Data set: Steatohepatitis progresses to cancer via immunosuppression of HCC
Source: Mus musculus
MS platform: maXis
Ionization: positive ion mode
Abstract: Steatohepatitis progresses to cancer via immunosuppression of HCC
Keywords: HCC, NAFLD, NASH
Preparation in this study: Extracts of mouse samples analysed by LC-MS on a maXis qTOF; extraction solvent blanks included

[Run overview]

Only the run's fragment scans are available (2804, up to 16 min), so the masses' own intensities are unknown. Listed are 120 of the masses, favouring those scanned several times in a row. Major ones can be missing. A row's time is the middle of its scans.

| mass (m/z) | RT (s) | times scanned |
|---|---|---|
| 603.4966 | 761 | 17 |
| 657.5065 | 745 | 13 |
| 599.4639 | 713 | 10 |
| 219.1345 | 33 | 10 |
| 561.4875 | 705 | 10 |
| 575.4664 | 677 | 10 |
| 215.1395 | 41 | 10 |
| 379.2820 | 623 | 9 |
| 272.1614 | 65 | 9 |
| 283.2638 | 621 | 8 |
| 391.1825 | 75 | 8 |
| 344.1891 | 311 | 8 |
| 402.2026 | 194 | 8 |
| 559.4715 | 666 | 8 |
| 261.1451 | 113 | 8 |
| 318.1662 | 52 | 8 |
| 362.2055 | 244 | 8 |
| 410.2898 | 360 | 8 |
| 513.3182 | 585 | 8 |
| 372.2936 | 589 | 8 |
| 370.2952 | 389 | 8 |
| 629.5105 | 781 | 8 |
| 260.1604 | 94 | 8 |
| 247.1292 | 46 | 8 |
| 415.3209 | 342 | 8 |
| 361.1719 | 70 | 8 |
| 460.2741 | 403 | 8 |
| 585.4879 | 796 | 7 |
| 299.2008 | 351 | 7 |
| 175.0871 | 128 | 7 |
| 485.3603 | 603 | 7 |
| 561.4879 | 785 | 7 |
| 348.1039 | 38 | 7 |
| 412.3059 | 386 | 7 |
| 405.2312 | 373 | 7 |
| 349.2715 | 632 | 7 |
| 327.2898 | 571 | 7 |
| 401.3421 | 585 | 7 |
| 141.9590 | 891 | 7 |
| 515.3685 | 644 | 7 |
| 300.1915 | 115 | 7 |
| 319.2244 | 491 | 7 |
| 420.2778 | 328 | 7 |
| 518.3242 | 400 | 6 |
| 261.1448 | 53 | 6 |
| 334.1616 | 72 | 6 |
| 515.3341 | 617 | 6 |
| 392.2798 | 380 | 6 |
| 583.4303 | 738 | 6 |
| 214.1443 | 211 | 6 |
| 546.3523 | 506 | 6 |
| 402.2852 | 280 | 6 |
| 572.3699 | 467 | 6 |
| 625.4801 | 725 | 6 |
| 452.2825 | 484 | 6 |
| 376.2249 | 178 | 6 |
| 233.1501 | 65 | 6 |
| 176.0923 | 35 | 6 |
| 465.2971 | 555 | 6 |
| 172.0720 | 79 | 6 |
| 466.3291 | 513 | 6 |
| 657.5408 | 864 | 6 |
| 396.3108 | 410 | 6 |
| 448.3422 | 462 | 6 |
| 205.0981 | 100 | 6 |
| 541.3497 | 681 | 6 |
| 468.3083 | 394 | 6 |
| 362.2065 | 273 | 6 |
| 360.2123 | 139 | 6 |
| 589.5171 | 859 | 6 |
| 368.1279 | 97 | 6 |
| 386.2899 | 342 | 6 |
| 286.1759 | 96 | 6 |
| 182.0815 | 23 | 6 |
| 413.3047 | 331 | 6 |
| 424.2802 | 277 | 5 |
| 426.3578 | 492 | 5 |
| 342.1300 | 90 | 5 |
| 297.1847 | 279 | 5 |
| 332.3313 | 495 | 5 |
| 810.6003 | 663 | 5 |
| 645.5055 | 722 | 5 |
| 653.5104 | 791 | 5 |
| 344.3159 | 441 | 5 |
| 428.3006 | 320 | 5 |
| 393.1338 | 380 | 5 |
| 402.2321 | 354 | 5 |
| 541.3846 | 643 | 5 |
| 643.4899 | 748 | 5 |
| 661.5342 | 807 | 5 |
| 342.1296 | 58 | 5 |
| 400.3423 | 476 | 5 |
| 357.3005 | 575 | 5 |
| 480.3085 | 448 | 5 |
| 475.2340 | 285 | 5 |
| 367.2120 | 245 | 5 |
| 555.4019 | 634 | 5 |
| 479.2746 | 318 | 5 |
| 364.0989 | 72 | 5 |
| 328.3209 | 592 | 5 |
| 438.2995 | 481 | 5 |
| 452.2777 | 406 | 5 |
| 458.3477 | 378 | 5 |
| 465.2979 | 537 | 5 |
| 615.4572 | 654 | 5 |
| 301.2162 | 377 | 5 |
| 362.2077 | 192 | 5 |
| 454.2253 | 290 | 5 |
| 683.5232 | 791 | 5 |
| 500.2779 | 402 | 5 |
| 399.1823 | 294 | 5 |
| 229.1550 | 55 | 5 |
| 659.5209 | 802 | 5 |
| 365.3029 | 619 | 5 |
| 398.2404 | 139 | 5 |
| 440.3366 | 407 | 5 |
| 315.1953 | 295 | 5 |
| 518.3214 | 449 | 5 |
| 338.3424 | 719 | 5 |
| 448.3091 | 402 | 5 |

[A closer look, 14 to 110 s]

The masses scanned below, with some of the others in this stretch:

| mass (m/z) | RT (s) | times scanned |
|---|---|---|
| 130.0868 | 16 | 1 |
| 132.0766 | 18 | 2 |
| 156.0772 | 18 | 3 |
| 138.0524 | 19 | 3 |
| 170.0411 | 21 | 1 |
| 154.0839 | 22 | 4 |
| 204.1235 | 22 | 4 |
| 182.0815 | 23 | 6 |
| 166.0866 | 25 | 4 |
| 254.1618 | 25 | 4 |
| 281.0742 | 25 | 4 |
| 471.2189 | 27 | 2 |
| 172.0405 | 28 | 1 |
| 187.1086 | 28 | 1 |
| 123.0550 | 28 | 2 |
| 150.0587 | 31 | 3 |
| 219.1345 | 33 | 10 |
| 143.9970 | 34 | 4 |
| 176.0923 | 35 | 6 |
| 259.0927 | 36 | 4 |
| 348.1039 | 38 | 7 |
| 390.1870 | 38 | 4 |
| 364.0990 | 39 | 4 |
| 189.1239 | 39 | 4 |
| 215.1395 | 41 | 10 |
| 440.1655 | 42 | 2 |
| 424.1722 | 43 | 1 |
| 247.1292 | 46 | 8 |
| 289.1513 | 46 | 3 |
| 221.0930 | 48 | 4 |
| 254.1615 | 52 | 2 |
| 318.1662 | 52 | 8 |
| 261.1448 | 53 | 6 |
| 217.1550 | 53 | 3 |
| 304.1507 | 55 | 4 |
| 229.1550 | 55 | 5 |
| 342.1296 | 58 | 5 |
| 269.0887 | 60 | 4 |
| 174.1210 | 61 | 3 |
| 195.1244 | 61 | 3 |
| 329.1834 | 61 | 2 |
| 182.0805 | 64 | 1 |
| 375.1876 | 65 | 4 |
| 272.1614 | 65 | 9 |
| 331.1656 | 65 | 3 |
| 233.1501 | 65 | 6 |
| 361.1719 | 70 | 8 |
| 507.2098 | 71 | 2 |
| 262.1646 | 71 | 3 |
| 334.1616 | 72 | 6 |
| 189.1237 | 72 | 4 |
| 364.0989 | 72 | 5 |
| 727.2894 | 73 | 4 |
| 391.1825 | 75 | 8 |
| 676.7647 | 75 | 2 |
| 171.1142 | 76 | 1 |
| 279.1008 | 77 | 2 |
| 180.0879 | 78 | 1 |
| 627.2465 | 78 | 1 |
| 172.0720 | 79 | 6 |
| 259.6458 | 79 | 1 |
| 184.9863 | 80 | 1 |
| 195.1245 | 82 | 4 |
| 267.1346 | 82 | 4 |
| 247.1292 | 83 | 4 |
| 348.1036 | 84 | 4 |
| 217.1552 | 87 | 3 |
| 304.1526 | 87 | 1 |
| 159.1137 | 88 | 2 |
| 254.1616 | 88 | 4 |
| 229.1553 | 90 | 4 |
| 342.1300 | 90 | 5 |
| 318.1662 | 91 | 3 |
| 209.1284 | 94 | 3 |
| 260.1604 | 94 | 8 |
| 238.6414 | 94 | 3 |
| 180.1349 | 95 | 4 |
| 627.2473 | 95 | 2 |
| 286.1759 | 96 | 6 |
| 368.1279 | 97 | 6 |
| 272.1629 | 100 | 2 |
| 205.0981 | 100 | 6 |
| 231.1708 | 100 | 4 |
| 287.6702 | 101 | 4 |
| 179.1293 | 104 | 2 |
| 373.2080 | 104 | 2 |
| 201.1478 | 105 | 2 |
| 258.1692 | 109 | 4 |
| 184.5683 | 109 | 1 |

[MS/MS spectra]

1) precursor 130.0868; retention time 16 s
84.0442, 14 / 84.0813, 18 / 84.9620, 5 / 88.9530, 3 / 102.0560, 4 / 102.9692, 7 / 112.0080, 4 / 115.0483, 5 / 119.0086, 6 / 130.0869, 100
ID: Tentatively Pipecolic acid, O=C(O)C1CCCCN1 (C6H11NO2, [M+H]+). Likely class: Carboxylic acids and derivatives. This scan alone may not settle the call.
Possible structures for C6H11NO2 [M+H]+ (probability):
- 0.63 Pipecolic acid, O=C(O)C1CCCCN1
- 0.37 something else
Fragment ions:
- 84.0442 = C4H6NO+ (C2H6O lost)
- 84.0813 = C5H10N+ (CH2O2 lost)
- 102.0560 = C4H8NO2+ (C2H4 lost)
- 130.0869 = C6H12NO2+ precursor

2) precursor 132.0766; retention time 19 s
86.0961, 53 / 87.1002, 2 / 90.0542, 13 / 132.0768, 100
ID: The ion is C4H10N3O2+.

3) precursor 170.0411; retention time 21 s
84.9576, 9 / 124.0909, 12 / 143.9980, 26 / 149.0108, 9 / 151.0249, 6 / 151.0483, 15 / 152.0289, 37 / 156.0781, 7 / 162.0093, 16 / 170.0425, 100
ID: Formula: undetermined. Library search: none.

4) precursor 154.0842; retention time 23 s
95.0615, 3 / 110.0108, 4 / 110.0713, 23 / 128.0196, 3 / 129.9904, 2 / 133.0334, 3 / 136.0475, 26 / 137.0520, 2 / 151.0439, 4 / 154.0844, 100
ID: Tentative composition C6H13NNaO2+. This scan alone may not settle the call.

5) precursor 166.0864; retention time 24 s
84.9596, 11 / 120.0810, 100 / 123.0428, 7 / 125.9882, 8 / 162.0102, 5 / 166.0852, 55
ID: Tentatively Phenylalanine, NC(Cc1ccccc1)C(=O)O (C9H11NO2, [M+H]+). This scan alone may not settle the call.
Possible structures for C9H11NO2 [M+H]+ (probability):
- 0.60 Phenylalanine, NC(Cc1ccccc1)C(=O)O
- 0.40 something else
Fragment ions:
- 120.0810 = C8H10N+ (CH2O2 lost)
- 166.0852 = C9H12NO2+ precursor

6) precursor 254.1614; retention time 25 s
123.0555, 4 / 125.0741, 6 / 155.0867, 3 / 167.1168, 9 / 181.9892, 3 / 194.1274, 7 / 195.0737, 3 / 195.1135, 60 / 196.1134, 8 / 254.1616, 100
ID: Ion C11H20N5O2+, likely [M+H]+ of C11H19N5O2; structure open. Likely class: Carboxylic acids and derivatives. This scan alone may not settle the call.
Possible structures for C11H19N5O2 [M+H]+ (probability):
- 0.46 Verpacamide A, NC(N)=NCCCC1NC(=O)C2CCCN2C1=O
- 0.54 something else
Fragment ions:
- 123.0555 = C6H7N2O+
- 167.1168 = C7H13N5+•
- 195.1135 = C10H15N2O2+ (CH5N3 lost)
- 254.1616 = C11H20N5O2+ precursor

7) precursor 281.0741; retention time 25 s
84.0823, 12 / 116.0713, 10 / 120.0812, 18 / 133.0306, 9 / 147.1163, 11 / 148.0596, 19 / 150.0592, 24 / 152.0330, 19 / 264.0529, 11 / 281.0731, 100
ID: Tentative composition C10H14N2NaO6+. This ion alone may not settle the call.

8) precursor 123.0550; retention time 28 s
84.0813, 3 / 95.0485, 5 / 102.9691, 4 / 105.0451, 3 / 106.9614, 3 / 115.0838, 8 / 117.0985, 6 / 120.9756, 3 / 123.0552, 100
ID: Tentative composition C6H7N2O+.

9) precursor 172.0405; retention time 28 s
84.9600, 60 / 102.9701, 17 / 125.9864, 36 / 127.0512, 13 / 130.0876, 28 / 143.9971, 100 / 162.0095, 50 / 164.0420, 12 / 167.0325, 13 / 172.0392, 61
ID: Tentative composition C5H11NNaO2S+. This ion alone may not settle the call. Much of the strong signal is not assigned to this ion.

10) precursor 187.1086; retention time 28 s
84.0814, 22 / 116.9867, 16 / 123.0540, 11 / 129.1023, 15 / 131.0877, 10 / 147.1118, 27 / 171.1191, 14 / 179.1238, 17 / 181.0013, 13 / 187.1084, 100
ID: Tentative composition C8H15N2O3+. This scan alone may not settle the call.

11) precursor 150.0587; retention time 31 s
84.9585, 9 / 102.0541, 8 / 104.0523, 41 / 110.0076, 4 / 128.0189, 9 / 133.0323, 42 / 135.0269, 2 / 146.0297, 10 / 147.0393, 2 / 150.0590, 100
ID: Best structure, with high confidence: Methionine, CSCCC(N)C(=O)O (C5H11NO2S, [M+H]+). Likely class: Carboxylic acids and derivatives.
Possible structures for C5H11NO2S [M+H]+ (probability):
- 0.91 Methionine, CSCCC(N)C(=O)O
- 0.09 something else
Fragment ions:
- 102.0541 = C4H8NO2+ (CH4S lost)
- 104.0523 = C4H10NS+ (CH2O2 lost)
- 133.0323 = C5H9O2S+ (NH3 lost)
- 150.0590 = C5H12NO2S+ precursor

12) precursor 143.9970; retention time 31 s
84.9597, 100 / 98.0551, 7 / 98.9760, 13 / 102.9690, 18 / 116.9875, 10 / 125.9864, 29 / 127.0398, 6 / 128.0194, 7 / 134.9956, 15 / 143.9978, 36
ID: Reads as inorganic or metal-containing ion.

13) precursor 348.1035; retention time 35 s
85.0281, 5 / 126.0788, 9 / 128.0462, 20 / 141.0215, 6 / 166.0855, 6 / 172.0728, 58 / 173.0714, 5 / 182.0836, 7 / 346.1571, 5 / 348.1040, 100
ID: Tentative composition C12H18N3O9+.
Possible structures for C12H17N3O9 [M+H]+ (probability):
- 0.38 Cc1ncc([N+](=O)[O-])n1CCOC1OC(C(=O)O)C(O)C(O)C1O
- 0.03 Cc1nc([N+](=O)[O-])cn1CCOC1OC(C(=O)O)C(O)C(O)C1O (in silico)
- 0.59 something else
Fragment ions:
- 85.0281 = C4H5O2+
- 128.0462 = C4H6N3O2+
- 166.0855 = C9H12NO2+
- 173.0714 = C10H9N2O+
- 348.1040 = C12H18N3O9+ precursor

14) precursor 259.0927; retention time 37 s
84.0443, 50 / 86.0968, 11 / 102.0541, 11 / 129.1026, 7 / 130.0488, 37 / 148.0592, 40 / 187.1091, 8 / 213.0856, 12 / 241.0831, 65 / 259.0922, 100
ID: The ion is C10H15N2O6+. This scan alone may not settle the call.
Fragment ions:
- 84.0443 = C4H6NO+
- 86.0968 = C5H12N+
- 102.0541 = C4H8NO2+
- 129.1026 = C6H13N2O+
- 241.0831 = C10H13N2O5+ (H2O lost)
- 259.0922 = C10H15N2O6+ precursor

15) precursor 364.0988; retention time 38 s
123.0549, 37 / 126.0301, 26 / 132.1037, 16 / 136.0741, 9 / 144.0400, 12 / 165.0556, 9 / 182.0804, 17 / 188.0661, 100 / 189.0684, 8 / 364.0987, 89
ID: Tentative composition C12H18N3O10+.
Fragment ions:
- 123.0549 = C6H7N2O+
- 126.0301 = C4H4N3O2+
- 144.0400 = C4H6N3O3+
- 165.0556 = C9H9O3+
- 182.0804 = C9H12NO3+
- 188.0661 = C6H10N3O4+
- 364.0987 = C12H18N3O10+ precursor

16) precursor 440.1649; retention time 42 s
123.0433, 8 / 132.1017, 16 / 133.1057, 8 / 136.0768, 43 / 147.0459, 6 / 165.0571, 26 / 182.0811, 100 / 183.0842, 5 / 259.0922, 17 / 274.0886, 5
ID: [M+H]+ of C19H25N3O9; a weak lead is Glu-Glu-Tyr, NC(CCC(=O)O)C(=O)NC(CCC(=O)O)C(=O)NC(Cc1ccc(O)cc1)C(=O)O or something close to it.
Possible structures for C19H25N3O9 [M+H]+ (probability):
- 0.41 Glu-Glu-Tyr, NC(CCC(=O)O)C(=O)NC(CCC(=O)O)C(=O)NC(Cc1ccc(O)cc1)C(=O)O
- 0.03 Glu-Tyr-Glu, NC(CCC(=O)O)C(=O)NC(Cc1ccc(O)cc1)C(=O)NC(CCC(=O)O)C(=O)O
- 0.56 something else
Fragment ions:
- 123.0433 = C7H7O2+
- 132.1017 = C6H14NO2+
- 165.0571 = C12H7N+•
- 182.0811 = C9H12NO3+
- 259.0922 = C10H15N2O6+
- 274.0886 = C6H16N3O9+

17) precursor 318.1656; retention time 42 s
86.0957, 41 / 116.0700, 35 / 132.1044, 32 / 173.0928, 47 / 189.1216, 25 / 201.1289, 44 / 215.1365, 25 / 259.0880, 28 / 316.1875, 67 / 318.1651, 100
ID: Tentative composition C13H24N3O6+. This spectrum alone may not be enough to confirm it.

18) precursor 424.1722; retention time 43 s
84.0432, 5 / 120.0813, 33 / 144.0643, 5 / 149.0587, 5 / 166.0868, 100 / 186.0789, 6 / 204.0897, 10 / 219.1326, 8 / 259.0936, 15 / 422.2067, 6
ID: [M+H]+ of C19H25N3O8; a weak lead is Glu-Glu-Phe, NC(CCC(=O)O)C(=O)NC(CCC(=O)O)C(=O)NC(Cc1ccccc1)C(=O)O or something close to it.
Possible structures for C19H25N3O8 [M+H]+ (probability):
- 0.18 Glu-Glu-Phe, NC(CCC(=O)O)C(=O)NC(CCC(=O)O)C(=O)NC(Cc1ccccc1)C(=O)O
- 0.82 something else
Fragment ions:
- 120.0813 = C8H10N+
- 166.0868 = C9H12NO2+
- 259.0936 = C10H15N2O6+

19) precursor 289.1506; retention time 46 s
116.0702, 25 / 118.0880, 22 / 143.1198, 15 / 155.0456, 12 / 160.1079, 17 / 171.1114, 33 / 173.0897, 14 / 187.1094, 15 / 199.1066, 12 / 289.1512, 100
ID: The ion is C11H21N4O5+. This scan alone may not settle the call.

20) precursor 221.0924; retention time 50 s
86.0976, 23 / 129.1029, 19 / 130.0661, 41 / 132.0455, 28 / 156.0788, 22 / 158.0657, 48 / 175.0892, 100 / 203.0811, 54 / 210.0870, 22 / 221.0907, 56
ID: Losses from the precursor: H2O to 203.0811. Formula: undetermined. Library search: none.

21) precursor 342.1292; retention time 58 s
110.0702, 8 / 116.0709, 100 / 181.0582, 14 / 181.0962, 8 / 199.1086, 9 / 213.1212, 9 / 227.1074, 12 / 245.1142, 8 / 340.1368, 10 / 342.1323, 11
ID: Tentative composition C14H20N3O7+.
Fragment ions:
- 116.0709 = C5H10NO2+
- 199.1086 = C9H15N2O3+
- 245.1142 = C10H17N2O5+ (C4H3NO2 lost)
- 342.1323 = C14H20N3O7+ precursor

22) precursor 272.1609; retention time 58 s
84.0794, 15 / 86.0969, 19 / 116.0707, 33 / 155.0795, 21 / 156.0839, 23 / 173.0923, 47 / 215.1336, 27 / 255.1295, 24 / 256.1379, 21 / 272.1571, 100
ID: By mass alone: 173.0923 C7H13N2O3+, 116.0707 C5H10NO2+, 86.0969 C5H12N+. Formula: undetermined. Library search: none.

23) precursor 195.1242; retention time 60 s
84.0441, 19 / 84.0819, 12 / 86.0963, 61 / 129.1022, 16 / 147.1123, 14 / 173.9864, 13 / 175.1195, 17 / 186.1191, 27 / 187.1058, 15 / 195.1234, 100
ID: By mass alone: 86.0963 C5H12N+, 84.0441 C4H6NO+. Formula: undetermined. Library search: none.

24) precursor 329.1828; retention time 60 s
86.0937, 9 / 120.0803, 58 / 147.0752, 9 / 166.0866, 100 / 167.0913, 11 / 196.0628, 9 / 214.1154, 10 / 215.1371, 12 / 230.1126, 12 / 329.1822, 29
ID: By mass alone: 120.0803 C8H10N+. Tentative formulas, best first: C14H25N4O5+, score 0.31. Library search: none.

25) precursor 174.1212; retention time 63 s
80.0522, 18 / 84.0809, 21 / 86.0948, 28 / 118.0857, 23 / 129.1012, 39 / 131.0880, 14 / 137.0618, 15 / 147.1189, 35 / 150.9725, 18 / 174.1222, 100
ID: By mass alone: 118.0857 C5H12NO2+. Formula: undetermined. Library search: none.

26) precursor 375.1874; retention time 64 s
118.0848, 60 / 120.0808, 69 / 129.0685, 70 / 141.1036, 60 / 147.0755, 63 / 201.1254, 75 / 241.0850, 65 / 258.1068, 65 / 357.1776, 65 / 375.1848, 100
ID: Tentative composition C15H27N4O7+.

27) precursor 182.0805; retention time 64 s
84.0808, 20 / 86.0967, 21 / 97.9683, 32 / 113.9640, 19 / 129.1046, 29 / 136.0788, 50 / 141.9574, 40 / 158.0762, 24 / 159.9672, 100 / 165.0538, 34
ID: Tentative composition C9H12NO3+. Much of the strong signal is not assigned to this ion.

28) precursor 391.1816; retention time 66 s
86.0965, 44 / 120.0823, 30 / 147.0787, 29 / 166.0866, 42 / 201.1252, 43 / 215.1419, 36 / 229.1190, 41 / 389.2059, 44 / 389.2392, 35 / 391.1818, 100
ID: By mass alone: 86.0965 C5H12N+. Formula: undetermined. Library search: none.

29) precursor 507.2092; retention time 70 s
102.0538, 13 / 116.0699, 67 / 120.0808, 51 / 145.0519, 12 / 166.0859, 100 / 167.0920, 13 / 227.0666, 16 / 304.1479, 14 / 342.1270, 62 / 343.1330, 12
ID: Ion C23H31N4O9+, likely [M+H]+ of C23H30N4O9; structure open.
Fragment ions:
- 116.0699 = C5H10NO2+
- 120.0808 = C8H10N+
- 166.0859 = C9H12NO2+
- 227.0666 = C9H11N2O5+

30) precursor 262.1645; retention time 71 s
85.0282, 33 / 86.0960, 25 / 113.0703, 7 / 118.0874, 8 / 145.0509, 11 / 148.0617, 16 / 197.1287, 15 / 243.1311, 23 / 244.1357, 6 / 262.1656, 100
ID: Tentative composition C12H24NO5+.

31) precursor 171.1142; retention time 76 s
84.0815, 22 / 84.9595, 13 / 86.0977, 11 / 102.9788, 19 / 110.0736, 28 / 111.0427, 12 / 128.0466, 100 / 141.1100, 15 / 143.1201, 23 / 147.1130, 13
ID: Losses from the precursor: CO to 143.1201. By mass alone: 84.0815 C5H10N+. Formula: undetermined. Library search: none.

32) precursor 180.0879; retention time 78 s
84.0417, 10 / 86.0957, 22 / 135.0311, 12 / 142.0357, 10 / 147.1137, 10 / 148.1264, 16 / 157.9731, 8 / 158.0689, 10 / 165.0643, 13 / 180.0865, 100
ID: Losses from the precursor: C2H7N to 135.0311. By mass alone: 86.0957 C5H12N+. Formula: undetermined. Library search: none.

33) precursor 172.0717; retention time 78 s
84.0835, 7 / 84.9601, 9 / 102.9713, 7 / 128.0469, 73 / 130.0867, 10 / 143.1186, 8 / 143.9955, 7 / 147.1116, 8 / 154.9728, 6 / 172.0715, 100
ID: Tentative composition C6H10N3O3+.

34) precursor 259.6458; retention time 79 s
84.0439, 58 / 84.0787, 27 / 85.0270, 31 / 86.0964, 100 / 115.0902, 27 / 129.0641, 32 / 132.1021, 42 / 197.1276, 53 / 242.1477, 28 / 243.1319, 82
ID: Formula: undetermined. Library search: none.

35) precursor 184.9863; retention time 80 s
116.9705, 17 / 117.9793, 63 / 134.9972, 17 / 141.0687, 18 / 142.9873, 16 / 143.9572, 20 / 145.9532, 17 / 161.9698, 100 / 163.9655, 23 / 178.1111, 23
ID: Reads as inorganic or metal-containing ion. This scan alone may not settle the call.

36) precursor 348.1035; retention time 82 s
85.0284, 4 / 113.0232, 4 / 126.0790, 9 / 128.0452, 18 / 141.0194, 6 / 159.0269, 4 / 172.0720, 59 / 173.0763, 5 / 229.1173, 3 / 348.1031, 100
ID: Likely Cc1ncc([N+](=O)[O-])n1CCOC1OC(C(=O)O)C(O)C(O)C1O or a close isomer (C12H17N3O9, [M+H]+). Likely class: Organooxygen compounds.
Fragment ions:
- 85.0284 = C4H5O2+
- 113.0232 = C5H5O3+
- 128.0452 = C4H6N3O2+
- 172.0720 = C6H10N3O3+
- 348.1031 = C12H18N3O9+ precursor

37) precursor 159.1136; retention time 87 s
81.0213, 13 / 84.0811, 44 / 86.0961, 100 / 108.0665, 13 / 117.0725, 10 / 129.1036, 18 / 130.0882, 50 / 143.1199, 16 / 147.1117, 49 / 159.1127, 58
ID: Tentative composition C7H15N2O2+. Possibly formed in the source.

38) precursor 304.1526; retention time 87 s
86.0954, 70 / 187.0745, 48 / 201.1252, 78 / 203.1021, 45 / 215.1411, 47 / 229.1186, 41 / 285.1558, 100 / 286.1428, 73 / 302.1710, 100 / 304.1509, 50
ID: Losses from the precursor: H2O to 286.1428. Formula: undetermined. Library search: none.

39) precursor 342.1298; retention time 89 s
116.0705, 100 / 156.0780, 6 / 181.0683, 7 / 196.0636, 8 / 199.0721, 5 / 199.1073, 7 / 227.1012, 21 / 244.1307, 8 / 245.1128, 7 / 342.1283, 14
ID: Tentative composition C14H20N3O7+.
Possible structures (probability):
- 0.09 Glu-Asp-Pro, NC(CCC(=O)O)C(=O)NC(CC(=O)O)C(=O)N1CCCC1C(=O)O as [M+H-H2O]+
- 0.03 O=C(O)CC(NC(=O)C1CCC(=O)N1)C(=O)N1CCCC1C(=O)O as [M+H]+ (in silico)
- 0.88 something else
Fragment ions:
- 116.0705 = C5H10NO2+
- 199.0721 = C8H11N2O4+
- 199.1073 = C9H15N2O3+
- 245.1128 = C10H17N2O5+ (C4H3NO2 lost)
- 342.1283 = C14H20N3O7+ precursor

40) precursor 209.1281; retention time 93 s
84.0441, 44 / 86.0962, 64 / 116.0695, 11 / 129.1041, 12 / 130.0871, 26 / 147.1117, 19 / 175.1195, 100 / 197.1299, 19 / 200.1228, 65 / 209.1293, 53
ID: Tentative composition C11H17N2O2+. This spectrum alone may not be enough to confirm it.

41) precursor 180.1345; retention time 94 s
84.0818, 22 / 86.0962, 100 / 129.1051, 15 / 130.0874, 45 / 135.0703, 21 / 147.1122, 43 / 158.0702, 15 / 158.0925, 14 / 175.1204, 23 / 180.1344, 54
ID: By mass alone: 147.1122 C6H15N2O2+, 86.0962 C5H12N+. Formula: undetermined. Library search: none.

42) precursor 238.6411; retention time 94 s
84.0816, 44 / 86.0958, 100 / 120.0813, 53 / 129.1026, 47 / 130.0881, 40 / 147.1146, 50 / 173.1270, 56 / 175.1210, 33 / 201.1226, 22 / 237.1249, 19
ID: Formula: undetermined. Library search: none.

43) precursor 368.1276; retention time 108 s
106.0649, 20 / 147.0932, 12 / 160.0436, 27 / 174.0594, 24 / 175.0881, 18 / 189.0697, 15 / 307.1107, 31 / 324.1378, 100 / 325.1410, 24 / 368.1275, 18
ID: [M+H]+ of C16H21N3O5S; a weak lead is CC1(C)SC(C(NC(=O)C(N)c2ccccc2)C(=O)O)NC1C(=O)O or something close to it. Likely class: Carboxylic acids and derivatives.
Fragment ions:
- 106.0649 = C7H8N+
- 160.0436 = C6H10NO2S+
- 174.0594 = C7H12NO2S+
- 307.1107 = C15H19N2O3S+ (CH3NO2 lost)
- 324.1378 = C15H22N3O3S+ (CO2 lost)
- 368.1275 = C16H22N3O5S+ precursor

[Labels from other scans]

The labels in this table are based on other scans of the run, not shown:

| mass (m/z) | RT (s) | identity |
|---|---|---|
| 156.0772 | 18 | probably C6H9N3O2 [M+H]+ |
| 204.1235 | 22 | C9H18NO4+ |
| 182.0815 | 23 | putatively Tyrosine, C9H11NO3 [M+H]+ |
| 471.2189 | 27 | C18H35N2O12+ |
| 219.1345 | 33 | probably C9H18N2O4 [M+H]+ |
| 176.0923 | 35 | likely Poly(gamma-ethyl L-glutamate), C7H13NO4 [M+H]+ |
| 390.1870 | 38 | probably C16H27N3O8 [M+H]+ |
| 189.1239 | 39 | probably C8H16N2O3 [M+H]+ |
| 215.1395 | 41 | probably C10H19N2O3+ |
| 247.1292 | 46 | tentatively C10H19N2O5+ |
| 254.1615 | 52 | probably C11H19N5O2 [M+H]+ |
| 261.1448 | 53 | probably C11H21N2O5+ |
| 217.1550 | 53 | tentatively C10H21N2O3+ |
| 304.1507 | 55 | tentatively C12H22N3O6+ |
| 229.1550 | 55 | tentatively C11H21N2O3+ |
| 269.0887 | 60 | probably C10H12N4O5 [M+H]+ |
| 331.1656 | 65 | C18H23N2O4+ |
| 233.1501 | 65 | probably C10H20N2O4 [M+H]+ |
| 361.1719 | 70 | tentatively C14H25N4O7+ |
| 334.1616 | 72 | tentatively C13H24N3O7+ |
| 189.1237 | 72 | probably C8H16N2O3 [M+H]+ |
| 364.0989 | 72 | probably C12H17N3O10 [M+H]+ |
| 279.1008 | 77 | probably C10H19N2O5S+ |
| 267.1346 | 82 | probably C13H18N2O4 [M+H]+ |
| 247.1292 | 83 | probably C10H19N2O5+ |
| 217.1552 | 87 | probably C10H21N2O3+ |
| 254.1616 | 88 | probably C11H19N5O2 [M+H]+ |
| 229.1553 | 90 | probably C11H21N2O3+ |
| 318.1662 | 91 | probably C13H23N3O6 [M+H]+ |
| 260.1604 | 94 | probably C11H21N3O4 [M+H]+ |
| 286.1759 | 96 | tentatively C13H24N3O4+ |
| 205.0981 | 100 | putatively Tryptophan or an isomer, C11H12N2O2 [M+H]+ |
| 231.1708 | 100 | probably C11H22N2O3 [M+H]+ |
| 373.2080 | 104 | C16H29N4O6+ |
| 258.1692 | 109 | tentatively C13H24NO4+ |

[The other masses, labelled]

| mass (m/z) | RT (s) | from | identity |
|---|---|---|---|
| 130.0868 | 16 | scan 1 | tentatively Pipecolic acid, C6H11NO2 [M+H]+ |
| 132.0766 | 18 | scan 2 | probably C4H10N3O2+ |
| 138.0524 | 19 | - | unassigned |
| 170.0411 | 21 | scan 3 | unassigned |
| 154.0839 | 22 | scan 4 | tentatively C6H13NNaO2+ |
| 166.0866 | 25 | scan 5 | tentatively Phenylalanine, C9H11NO2 [M+H]+ |
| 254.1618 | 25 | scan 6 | probably C11H19N5O2 [M+H]+ |
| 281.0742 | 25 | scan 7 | tentatively C10H14N2NaO6+ |
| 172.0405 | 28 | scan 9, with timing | probably [M+Na]+ of the molecule that gives 150.0587 (Methionine) |
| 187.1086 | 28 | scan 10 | tentatively C8H15N2O3+ |
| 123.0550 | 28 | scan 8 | tentatively C6H7N2O+ |
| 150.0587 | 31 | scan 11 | Methionine, C5H11NO2S [M+H]+ |
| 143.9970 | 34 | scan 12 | probably an inorganic or metal-containing ion |
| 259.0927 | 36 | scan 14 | probably C10H15N2O6+ |
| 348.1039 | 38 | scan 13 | tentatively C12H18N3O9+ |
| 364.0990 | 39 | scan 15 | tentatively C12H18N3O10+ |
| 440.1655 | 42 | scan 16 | tentatively Glu-Glu-Tyr or an isomer, C19H25N3O9 [M+H]+ |
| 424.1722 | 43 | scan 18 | tentatively Glu-Glu-Phe or an isomer, C19H25N3O8 [M+H]+ |
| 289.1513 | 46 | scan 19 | probably C11H21N4O5+ |
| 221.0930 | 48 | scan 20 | unassigned |
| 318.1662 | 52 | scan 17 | tentatively C13H24N3O6+ |
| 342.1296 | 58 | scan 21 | tentatively C14H20N3O7+ |
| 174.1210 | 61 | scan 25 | unassigned |
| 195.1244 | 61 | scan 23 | unassigned |
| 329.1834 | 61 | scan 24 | unassigned |
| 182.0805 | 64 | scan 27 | tentatively C9H12NO3+ (the spectrum may be mixed) |
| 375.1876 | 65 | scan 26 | tentatively C15H27N4O7+ |
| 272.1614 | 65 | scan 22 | unassigned |
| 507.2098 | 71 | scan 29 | probably C23H30N4O9 [M+H]+ |
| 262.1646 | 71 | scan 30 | tentatively C12H24NO5+ |
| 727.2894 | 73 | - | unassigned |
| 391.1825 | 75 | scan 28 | unassigned |
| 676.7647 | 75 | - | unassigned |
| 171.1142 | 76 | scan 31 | unassigned |
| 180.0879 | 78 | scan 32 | unassigned |
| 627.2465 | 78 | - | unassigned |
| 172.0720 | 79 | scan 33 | tentatively C6H10N3O3+ |
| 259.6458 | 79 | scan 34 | unassigned |
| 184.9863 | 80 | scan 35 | probably an inorganic or metal-containing ion |
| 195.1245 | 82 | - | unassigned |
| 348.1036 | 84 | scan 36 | likely Cc1ncc([N+](=O)[O-])n1CCOC1OC(C(=O)O)C(O)C(O)C1O or an isomer, C12H17N3O9 [M+H]+ |
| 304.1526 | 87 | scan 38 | unassigned |
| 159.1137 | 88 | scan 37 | tentatively C7H15N2O2+ |
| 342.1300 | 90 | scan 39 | tentatively C14H20N3O7+ |
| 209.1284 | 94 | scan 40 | tentatively C11H17N2O2+ |
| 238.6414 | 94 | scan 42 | unassigned |
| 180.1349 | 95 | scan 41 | unassigned |
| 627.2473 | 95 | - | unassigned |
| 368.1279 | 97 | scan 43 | tentatively CC1(C)SC(C(NC(=O)C(N)c2ccccc2)C(=O)O)NC1C(=O)O or an isomer, C16H21N3O5S [M+H]+ |
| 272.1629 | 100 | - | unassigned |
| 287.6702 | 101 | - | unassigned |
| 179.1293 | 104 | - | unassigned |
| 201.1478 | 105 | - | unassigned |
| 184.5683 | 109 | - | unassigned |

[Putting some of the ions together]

- At 31 s, 2 masses probably come from one molecule, Methionine (C5H11NO2S): 150.0587 [M+H]+ and 172.0405 [M+Na]+.